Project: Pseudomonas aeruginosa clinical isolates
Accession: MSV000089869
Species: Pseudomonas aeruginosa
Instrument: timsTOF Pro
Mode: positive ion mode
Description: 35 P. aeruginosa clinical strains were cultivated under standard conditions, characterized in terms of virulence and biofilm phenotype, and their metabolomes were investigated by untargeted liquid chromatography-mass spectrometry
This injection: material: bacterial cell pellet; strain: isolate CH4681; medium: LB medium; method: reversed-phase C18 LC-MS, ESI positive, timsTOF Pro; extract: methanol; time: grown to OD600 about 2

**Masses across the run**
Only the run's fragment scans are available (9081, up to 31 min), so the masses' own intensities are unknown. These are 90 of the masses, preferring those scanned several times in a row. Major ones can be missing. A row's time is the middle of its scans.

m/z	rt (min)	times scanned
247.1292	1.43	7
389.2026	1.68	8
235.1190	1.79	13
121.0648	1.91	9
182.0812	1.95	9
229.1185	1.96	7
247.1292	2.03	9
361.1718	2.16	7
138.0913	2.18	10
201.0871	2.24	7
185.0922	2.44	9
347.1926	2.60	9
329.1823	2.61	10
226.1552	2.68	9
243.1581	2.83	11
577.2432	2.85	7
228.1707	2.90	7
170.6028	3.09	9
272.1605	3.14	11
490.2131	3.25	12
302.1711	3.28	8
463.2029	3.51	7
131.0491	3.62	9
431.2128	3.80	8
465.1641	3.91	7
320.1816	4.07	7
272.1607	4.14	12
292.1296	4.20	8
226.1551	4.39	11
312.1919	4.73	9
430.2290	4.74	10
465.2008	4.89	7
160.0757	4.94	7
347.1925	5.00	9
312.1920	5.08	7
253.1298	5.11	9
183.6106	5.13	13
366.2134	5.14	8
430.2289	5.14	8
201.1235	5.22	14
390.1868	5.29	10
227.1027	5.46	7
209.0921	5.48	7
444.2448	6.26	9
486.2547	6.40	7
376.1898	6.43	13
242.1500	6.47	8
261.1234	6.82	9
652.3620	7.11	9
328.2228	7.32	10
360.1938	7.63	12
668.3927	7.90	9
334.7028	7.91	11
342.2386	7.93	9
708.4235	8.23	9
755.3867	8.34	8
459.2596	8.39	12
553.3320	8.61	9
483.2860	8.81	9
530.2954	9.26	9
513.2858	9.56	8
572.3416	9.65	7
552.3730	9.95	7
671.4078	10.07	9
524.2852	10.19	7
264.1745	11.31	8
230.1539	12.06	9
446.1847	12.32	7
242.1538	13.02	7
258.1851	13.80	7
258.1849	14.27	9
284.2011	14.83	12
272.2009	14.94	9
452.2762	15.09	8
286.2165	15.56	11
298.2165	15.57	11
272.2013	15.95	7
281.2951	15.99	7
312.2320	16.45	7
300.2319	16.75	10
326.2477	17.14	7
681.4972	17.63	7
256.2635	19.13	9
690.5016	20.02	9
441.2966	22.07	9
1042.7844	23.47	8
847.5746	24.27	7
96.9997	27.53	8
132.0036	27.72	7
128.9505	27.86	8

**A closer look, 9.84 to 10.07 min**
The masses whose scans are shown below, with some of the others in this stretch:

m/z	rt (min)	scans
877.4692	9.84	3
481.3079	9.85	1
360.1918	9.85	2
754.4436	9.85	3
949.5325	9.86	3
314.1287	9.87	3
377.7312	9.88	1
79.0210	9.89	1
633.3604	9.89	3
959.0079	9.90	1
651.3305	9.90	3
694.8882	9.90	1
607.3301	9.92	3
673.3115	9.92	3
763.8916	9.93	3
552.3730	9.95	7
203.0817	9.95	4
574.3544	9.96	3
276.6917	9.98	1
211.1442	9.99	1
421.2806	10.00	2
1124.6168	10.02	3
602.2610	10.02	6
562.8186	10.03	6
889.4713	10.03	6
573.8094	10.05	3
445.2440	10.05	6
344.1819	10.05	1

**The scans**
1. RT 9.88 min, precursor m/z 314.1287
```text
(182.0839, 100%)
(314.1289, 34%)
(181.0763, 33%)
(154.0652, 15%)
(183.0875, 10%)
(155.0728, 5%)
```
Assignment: [M+H]+ of C20H15N3O; best candidate, uncertain: 3-(9H-pyrido[3,4-b]indol-1-ylmethyl)-1,3-dihydroindol-2-one, O=C1Nc2ccccc2C1Cc1nccc2c1[nH]c1ccccc12. (p = 0.66).
Annotated peaks: 154.0652 = C11H8N+ (C9H8N2O lost); 181.0763 = C12H9N2+ (C8H7NO lost); 182.0839 = C12H10N2+•; 314.1289 = C20H16N3O+ (precursor)
Chance of each structure for C20H15N3O [M+H]+: 66% 3-(9H-pyrido[3,4-b]indol-1-ylmethyl)-1,3-dihydroindol-2-one, O=C1Nc2ccccc2C1Cc1nccc2c1[nH]c1ccccc12; 34% something else

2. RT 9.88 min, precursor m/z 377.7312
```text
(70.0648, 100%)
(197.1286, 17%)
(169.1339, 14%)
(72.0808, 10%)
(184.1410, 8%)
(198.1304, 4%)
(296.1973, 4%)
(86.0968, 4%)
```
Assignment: Low-mass fragments fit 169.1339 C9H17N2O+, 72.0808 C4H10N+, 70.0648 C4H8N+. Commonly read as 70.0648 (proline immonium), though other structures fit. No formula scored well. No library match.

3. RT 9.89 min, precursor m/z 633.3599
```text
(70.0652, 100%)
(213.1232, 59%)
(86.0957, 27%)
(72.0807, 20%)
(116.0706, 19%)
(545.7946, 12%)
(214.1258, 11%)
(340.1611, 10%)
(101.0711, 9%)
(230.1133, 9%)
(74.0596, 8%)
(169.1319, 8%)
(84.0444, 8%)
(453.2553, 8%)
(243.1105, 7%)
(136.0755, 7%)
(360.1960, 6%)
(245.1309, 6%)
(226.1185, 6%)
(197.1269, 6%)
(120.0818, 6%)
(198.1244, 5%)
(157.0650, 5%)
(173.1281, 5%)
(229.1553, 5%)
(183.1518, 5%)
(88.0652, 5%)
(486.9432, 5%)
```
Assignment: Low-mass fragments fit 173.1281 C8H17N2O2+, 136.0755 C8H10NO+, 116.0706 C5H10NO2+, 101.0711 C4H9N2O+, 84.0444 C4H6NO+, 74.0596 C3H8NO+, 72.0807 C4H10N+, 70.0652 C4H8N+. Commonly read as 70.0652 (proline immonium), though other structures fit. No formula scored well. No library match.

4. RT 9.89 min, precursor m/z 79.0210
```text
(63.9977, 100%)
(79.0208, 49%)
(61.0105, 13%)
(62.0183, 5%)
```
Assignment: [M+H]+ of C2H6OS, probably Dimethyl sulfoxide, C[S+](C)[O-]. (p = 0.78).
Annotated peaks: 61.0105 = C2H5S+ (H2O lost); 79.0208 = C2H7OS+ (precursor)
Chance of each structure for C2H6OS [M+H]+: 78% Dimethyl sulfoxide, C[S+](C)[O-]; 22% something else

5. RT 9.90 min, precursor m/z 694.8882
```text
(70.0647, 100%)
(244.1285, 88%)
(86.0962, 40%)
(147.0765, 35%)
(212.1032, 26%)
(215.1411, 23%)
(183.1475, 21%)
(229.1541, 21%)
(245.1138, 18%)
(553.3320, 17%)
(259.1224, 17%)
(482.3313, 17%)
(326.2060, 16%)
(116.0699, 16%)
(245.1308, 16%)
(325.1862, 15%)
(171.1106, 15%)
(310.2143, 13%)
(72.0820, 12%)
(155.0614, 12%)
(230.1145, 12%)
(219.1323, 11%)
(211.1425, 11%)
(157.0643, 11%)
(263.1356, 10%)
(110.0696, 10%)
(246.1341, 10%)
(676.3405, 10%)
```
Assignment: Low-mass fragments fit 157.0643 C11H9O+, 147.0765 C5H11N2O3+, 86.0962 C5H12N+, 70.0647 C4H8N+. Commonly read as 86.0962 (leucine or isoleucine immonium), 70.0647 (proline immonium), though other structures fit. No formula scored well. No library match.

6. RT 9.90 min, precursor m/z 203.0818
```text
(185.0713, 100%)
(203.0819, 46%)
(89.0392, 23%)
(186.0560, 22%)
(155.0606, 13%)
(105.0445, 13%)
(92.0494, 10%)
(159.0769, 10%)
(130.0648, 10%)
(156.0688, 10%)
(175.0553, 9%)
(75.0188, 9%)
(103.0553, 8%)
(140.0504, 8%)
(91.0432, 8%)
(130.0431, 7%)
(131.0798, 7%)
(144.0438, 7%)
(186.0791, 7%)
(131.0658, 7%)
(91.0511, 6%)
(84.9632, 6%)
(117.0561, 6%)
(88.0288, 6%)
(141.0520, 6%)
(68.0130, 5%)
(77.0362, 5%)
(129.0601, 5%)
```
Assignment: [M+H]+ of C11H10N2O2; best candidate, uncertain: Vasicinone, O=c1c2ccccc2nc2n1CCC2O. (p = 0.58).
Annotated peaks: 68.0130 = C3H2NO+ (C8H9NO lost); 89.0392 = C7H5+ (C4H6N2O2 lost); 92.0494 = C6H6N+ (C5H5NO2 lost); 105.0445 = C6H5N2+ (C5H6O2 lost); 130.0648 = C9H8N+ (C2H3NO2 lost); 144.0438 = C9H6NO+ (C2H5NO lost); 155.0606 = C10H7N2+ (CH4O2 lost); 185.0713 = C11H9N2O+ (H2O lost); 203.0819 = C11H11N2O2+ (precursor)
Chance of each structure for C11H10N2O2 [M+H]+: 58% Vasicinone, O=c1c2ccccc2nc2n1CCC2O; 42% something else

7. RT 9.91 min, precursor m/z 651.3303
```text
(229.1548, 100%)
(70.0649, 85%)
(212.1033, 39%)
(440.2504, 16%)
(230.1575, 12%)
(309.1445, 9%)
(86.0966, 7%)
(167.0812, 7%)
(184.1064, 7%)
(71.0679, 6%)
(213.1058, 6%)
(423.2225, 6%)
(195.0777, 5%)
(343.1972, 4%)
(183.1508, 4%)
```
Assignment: Low-mass fragments fit 167.0812 C8H11N2O2+, 86.0966 C5H12N+, 70.0649 C4H8N+. Commonly read as 70.0649 (proline immonium), though other structures fit. No formula scored well. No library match.

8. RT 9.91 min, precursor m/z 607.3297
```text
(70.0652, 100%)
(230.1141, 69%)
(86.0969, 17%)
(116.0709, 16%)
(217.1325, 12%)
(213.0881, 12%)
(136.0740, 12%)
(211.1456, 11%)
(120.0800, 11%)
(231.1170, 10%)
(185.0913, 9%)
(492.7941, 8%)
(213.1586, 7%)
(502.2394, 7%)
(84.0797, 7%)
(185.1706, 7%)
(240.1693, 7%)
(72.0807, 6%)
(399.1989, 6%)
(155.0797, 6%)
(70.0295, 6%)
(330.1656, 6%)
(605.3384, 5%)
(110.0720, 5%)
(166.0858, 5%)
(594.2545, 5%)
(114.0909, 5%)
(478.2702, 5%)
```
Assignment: Low-mass fragments fit 116.0709 C5H10NO2+, 114.0909 C6H12NO+, 86.0969 C5H12N+, 72.0807 C4H10N+, 70.0652 C4H8N+. Commonly read as 86.0969 (leucine or isoleucine immonium), 70.0652 (proline immonium), though other structures fit. No formula scored well. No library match.

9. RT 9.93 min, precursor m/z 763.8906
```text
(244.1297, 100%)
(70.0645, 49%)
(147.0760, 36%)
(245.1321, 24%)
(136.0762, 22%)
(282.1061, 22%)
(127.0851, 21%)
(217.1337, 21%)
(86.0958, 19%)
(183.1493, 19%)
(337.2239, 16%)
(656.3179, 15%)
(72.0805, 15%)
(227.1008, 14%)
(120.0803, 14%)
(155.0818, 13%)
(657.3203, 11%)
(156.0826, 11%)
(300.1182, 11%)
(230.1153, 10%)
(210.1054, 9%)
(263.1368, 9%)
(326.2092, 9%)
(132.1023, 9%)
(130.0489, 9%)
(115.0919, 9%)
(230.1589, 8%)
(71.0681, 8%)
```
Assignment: Low-mass fragments fit 155.0818 C7H11N2O2+, 147.0760 C5H11N2O3+, 132.1023 C6H14NO2+, 120.0803 C8H10N+, 86.0958 C5H12N+, 72.0805 C4H10N+. Commonly read as 86.0958 (leucine or isoleucine immonium), though other structures fit. No formula scored well. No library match.

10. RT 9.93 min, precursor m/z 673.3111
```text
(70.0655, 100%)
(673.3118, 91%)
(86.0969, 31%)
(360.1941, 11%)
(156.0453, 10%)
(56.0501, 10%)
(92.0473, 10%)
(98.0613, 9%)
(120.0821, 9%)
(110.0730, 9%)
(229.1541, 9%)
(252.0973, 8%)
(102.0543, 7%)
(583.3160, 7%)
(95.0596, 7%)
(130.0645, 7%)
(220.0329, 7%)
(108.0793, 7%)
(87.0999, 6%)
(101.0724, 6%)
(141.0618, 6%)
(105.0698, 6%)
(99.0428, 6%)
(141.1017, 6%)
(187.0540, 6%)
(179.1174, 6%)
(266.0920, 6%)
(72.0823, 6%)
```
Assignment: Tentative formulas, best first: C31H42FN8O8+, score 0.86. The first would be C31H41FN8O8 as [M+H]+. If C31H42FN8O8+: fragments: 583.3160 C29H40FN8O4+, 266.0920 C15H12N3O2+, 252.0973 C11H14N3O4+, 229.1541 C11H21N2O3+, 179.1174 C10H15N2O+, 141.1017 C7H13N2O+, 130.0645 C9H8N+, 120.0821 C5H11FNO+, 105.0698 C8H9+, 102.0543 C4H8NO2+, 95.0596 C5H7N2+, 86.0969 C5H12N+, 70.0655 C4H8N+, 56.0501 C3H6N+. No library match.

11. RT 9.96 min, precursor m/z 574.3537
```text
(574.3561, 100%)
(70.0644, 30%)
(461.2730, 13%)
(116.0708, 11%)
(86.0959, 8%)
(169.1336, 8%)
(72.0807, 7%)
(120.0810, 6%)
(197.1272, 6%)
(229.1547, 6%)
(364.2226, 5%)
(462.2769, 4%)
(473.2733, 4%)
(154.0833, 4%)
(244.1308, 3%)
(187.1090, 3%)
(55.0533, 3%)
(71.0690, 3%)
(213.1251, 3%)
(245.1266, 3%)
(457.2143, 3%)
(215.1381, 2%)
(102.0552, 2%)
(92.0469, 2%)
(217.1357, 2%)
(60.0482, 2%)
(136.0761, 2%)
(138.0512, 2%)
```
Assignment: Low-mass fragments fit 169.1336 C9H17N2O+, 136.0761 C8H10NO+, 120.0810 C8H10N+, 116.0708 C5H10NO2+, 102.0552 C4H8NO2+, 86.0959 C5H12N+, 72.0807 C4H10N+. Commonly read as 120.0810 (phenylalanine immonium), 86.0959 (leucine or isoleucine immonium), though other structures fit. No formula scored well. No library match.

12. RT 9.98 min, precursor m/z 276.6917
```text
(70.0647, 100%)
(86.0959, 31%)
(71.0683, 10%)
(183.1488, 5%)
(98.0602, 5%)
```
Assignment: Low-mass fragments fit 70.0647 C4H8N+. Commonly read as 70.0647 (proline immonium), though other structures fit. No formula scored well. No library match.

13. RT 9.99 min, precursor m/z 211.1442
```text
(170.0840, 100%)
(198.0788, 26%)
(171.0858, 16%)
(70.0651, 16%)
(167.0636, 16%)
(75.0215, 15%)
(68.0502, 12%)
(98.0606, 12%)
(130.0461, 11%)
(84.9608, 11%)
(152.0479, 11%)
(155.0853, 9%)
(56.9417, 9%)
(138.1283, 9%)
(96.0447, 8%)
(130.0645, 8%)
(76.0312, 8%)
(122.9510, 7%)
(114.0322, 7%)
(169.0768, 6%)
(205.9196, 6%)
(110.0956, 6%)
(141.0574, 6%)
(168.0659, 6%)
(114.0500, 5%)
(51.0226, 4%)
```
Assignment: Ion formula probably C11H19N2O2+. May be an in-source fragment. Much of the strong signal is not assigned to this ion.

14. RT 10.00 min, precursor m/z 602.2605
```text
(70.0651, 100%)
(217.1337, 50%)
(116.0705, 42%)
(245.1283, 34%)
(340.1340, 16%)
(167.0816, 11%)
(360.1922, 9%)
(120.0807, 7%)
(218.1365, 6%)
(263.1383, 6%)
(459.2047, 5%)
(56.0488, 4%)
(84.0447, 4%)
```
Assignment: Low-mass fragments fit 167.0816 C8H11N2O2+, 120.0807 C8H10N+, 116.0705 C5H10NO2+, 70.0651 C4H8N+. Commonly read as 70.0651 (proline immonium), though other structures fit. Tentative formulas, best first: C32H36N5O7+, score 0.09. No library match.

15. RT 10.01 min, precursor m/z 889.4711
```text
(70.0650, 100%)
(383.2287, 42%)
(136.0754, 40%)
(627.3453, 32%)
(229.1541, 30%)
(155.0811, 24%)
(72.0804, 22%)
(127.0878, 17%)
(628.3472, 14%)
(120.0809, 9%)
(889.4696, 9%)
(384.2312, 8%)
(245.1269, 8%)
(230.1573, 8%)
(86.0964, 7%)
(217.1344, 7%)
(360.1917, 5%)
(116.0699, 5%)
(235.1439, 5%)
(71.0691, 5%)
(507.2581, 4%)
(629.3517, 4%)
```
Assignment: Low-mass fragments fit 155.0811 C7H11N2O2+, 136.0754 C8H10NO+, 120.0809 C8H10N+, 86.0964 C5H12N+, 72.0804 C4H10N+, 70.0650 C4H8N+. Commonly read as 136.0754 (tyrosine immonium), 70.0650 (proline immonium), though other structures fit. No formula scored well. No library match.

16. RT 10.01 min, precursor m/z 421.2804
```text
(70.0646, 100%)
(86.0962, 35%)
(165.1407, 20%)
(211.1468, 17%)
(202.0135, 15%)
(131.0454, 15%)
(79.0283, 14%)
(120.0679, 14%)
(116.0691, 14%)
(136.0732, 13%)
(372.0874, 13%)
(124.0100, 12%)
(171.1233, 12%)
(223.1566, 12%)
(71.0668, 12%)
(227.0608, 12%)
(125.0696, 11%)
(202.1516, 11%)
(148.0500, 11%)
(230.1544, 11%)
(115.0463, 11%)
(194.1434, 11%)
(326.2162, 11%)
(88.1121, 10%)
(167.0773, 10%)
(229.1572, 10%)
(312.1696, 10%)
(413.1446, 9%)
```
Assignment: Ion formula probably C22H37N4O4+. (p = 0.57).
Annotated peaks: 70.0646 = C4H8N+; 79.0283 = C4H3N2+; 86.0962 = C5H12N+; 88.1121 = C5H14N+; 120.0679 = C7H8N2+•; 131.0454 = C4H7N2O3+; 148.0500 = C7H6N3O+; 171.1233 = C7H15N4O+; 223.1566 = C13H21NO2+•; 230.1544 = C15H20NO+ (C7H17N3O3 lost)

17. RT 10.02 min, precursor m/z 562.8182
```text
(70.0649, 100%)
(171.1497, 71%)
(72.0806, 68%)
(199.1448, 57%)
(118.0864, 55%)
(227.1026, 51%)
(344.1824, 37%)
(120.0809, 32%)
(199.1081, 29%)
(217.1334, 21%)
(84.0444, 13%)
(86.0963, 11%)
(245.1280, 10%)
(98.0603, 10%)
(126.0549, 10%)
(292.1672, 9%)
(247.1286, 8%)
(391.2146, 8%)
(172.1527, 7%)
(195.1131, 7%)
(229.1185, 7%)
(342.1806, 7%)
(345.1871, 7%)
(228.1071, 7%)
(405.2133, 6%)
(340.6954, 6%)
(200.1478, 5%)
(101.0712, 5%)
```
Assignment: Low-mass fragments fit 171.1497 C9H19N2O+, 126.0549 C6H8NO2+, 120.0809 C8H10N+, 118.0864 C5H12NO2+, 98.0603 C5H8NO+, 86.0963 C5H12N+, 84.0444 C4H6NO+, 72.0806 C4H10N+, 70.0649 C4H8N+. Commonly read as 120.0809 (phenylalanine immonium), 70.0649 (proline immonium), though other structures fit. No formula scored well. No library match.

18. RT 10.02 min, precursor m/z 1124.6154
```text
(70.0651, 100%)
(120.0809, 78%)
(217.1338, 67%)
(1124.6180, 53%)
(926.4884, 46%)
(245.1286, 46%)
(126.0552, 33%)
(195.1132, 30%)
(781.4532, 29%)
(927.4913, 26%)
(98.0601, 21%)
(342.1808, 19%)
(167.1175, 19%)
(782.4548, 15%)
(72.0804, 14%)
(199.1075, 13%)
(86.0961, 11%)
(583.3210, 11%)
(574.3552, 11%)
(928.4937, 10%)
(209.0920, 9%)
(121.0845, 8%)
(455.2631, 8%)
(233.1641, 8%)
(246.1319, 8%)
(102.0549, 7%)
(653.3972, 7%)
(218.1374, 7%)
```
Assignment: Low-mass fragments fit 167.1175 C9H15N2O+, 126.0552 C6H8NO2+, 120.0809 C8H10N+, 102.0549 C4H8NO2+, 98.0601 C5H8NO+, 86.0961 C5H12N+, 72.0804 C4H10N+, 70.0651 C4H8N+. Commonly read as 120.0809 (phenylalanine immonium), 70.0651 (proline immonium), though other structures fit. No formula scored well. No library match.

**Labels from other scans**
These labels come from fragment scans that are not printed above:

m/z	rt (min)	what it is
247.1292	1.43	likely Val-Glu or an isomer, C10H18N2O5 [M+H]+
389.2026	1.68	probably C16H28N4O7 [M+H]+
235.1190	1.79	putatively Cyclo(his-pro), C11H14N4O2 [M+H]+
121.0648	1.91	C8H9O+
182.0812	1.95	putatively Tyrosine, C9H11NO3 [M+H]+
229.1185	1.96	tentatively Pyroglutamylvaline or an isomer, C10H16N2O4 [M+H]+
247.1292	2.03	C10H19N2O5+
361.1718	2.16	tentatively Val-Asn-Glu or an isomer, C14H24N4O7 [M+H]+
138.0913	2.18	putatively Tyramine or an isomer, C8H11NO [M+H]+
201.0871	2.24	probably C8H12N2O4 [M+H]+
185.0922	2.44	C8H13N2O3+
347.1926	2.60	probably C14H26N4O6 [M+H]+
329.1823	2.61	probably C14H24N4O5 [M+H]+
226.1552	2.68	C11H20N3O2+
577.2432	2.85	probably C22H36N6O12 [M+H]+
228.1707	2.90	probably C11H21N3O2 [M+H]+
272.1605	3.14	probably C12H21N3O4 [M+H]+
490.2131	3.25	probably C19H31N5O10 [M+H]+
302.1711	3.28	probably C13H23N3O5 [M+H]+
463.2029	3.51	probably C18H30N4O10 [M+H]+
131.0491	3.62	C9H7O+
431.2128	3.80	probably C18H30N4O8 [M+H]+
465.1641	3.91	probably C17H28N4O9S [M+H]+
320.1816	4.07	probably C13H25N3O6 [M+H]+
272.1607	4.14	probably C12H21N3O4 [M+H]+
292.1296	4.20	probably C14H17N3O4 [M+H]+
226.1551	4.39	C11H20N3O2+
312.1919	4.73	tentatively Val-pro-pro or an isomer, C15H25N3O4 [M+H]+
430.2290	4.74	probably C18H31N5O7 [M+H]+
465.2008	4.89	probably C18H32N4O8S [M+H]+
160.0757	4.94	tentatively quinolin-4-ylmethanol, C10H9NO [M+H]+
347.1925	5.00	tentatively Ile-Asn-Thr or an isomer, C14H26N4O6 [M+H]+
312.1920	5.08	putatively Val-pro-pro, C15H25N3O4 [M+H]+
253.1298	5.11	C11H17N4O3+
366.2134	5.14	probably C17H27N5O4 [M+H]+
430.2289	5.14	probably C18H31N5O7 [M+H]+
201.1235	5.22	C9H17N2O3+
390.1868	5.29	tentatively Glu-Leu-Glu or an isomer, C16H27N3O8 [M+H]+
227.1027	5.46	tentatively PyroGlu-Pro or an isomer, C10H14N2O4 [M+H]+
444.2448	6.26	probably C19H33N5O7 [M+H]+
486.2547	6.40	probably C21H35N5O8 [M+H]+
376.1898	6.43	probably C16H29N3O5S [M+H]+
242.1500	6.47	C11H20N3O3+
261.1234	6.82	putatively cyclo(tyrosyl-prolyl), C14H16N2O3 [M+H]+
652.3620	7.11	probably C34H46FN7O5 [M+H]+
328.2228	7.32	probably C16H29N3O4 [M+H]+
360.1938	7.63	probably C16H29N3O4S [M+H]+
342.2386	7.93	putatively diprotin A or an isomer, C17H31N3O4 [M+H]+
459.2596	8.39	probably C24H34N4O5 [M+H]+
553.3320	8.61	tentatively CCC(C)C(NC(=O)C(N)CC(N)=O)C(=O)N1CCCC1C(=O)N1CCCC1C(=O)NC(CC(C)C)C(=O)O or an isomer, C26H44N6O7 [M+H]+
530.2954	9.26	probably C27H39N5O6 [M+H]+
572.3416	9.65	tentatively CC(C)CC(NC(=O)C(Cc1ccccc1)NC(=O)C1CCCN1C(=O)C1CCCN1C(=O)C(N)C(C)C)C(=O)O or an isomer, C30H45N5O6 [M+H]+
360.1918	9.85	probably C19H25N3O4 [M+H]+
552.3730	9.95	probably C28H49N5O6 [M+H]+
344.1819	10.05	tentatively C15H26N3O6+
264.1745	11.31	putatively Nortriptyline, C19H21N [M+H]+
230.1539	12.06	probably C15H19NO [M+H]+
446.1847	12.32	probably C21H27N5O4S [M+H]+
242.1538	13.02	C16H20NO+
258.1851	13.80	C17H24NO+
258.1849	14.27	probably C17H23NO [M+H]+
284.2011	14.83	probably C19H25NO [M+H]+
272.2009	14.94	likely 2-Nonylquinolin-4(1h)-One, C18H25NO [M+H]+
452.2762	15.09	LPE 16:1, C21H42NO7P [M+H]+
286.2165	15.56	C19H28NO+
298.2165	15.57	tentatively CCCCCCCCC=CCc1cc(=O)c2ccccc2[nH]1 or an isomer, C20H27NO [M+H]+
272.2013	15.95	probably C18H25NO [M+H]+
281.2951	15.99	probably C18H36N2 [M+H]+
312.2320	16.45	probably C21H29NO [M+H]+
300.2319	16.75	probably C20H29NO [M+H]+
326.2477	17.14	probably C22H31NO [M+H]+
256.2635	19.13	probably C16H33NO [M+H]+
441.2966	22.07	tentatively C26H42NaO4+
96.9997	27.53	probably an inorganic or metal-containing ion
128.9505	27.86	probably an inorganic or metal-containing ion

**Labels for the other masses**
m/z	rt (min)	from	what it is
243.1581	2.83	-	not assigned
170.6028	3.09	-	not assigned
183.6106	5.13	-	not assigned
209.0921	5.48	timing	probably [M+H-H2O]+ of the molecule that gives 227.1027 (tentatively PyroGlu-Pro or an isomer)
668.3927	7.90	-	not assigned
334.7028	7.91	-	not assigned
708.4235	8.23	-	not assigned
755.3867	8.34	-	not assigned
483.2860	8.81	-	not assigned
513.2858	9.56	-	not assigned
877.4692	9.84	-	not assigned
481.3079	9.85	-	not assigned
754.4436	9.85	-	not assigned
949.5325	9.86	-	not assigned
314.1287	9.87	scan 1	tentatively 3-(9H-pyrido[3,4-b]indol-1-ylmethyl)-1,3-dihydroindol-2-one, C20H15N3O [M+H]+
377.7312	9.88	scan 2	not assigned
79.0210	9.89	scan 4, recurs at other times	likely Dimethyl sulfoxide, C2H6OS [M+H]+, usually a lab contaminant (perhaps background, or a peak's tail)
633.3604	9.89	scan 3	not assigned
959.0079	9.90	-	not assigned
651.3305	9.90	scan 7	not assigned
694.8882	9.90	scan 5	not assigned
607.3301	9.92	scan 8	not assigned
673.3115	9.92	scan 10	not assigned
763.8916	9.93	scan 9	not assigned
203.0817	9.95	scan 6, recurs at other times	tentatively Vasicinone, C11H10N2O2 [M+H]+ (perhaps background, or a peak's tail)
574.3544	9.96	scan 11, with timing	probably [M+Na]+ of the molecule that gives 552.3730 (C28H49N5O6)
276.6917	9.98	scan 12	not assigned
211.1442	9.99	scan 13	tentatively C11H19N2O2+ (the spectrum may be mixed)
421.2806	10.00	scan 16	tentatively C22H37N4O4+
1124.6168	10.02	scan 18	not assigned
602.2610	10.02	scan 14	not assigned
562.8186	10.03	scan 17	not assigned
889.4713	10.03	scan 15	not assigned
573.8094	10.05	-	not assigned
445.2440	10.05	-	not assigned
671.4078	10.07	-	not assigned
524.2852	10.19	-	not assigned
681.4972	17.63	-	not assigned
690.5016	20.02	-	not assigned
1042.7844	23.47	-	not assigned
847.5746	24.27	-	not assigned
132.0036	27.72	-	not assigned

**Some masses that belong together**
- At 5.46 min, 2 masses probably come from one molecule, tentatively PyroGlu-Pro or an isomer (C10H14N2O4): 227.1027 [M+H]+ and 209.0921 [M+H-H2O]+.
- At 9.95 min, 2 masses probably come from one molecule, C28H49N5O6: 552.3730 [M+H]+ and 574.3544 [M+Na]+.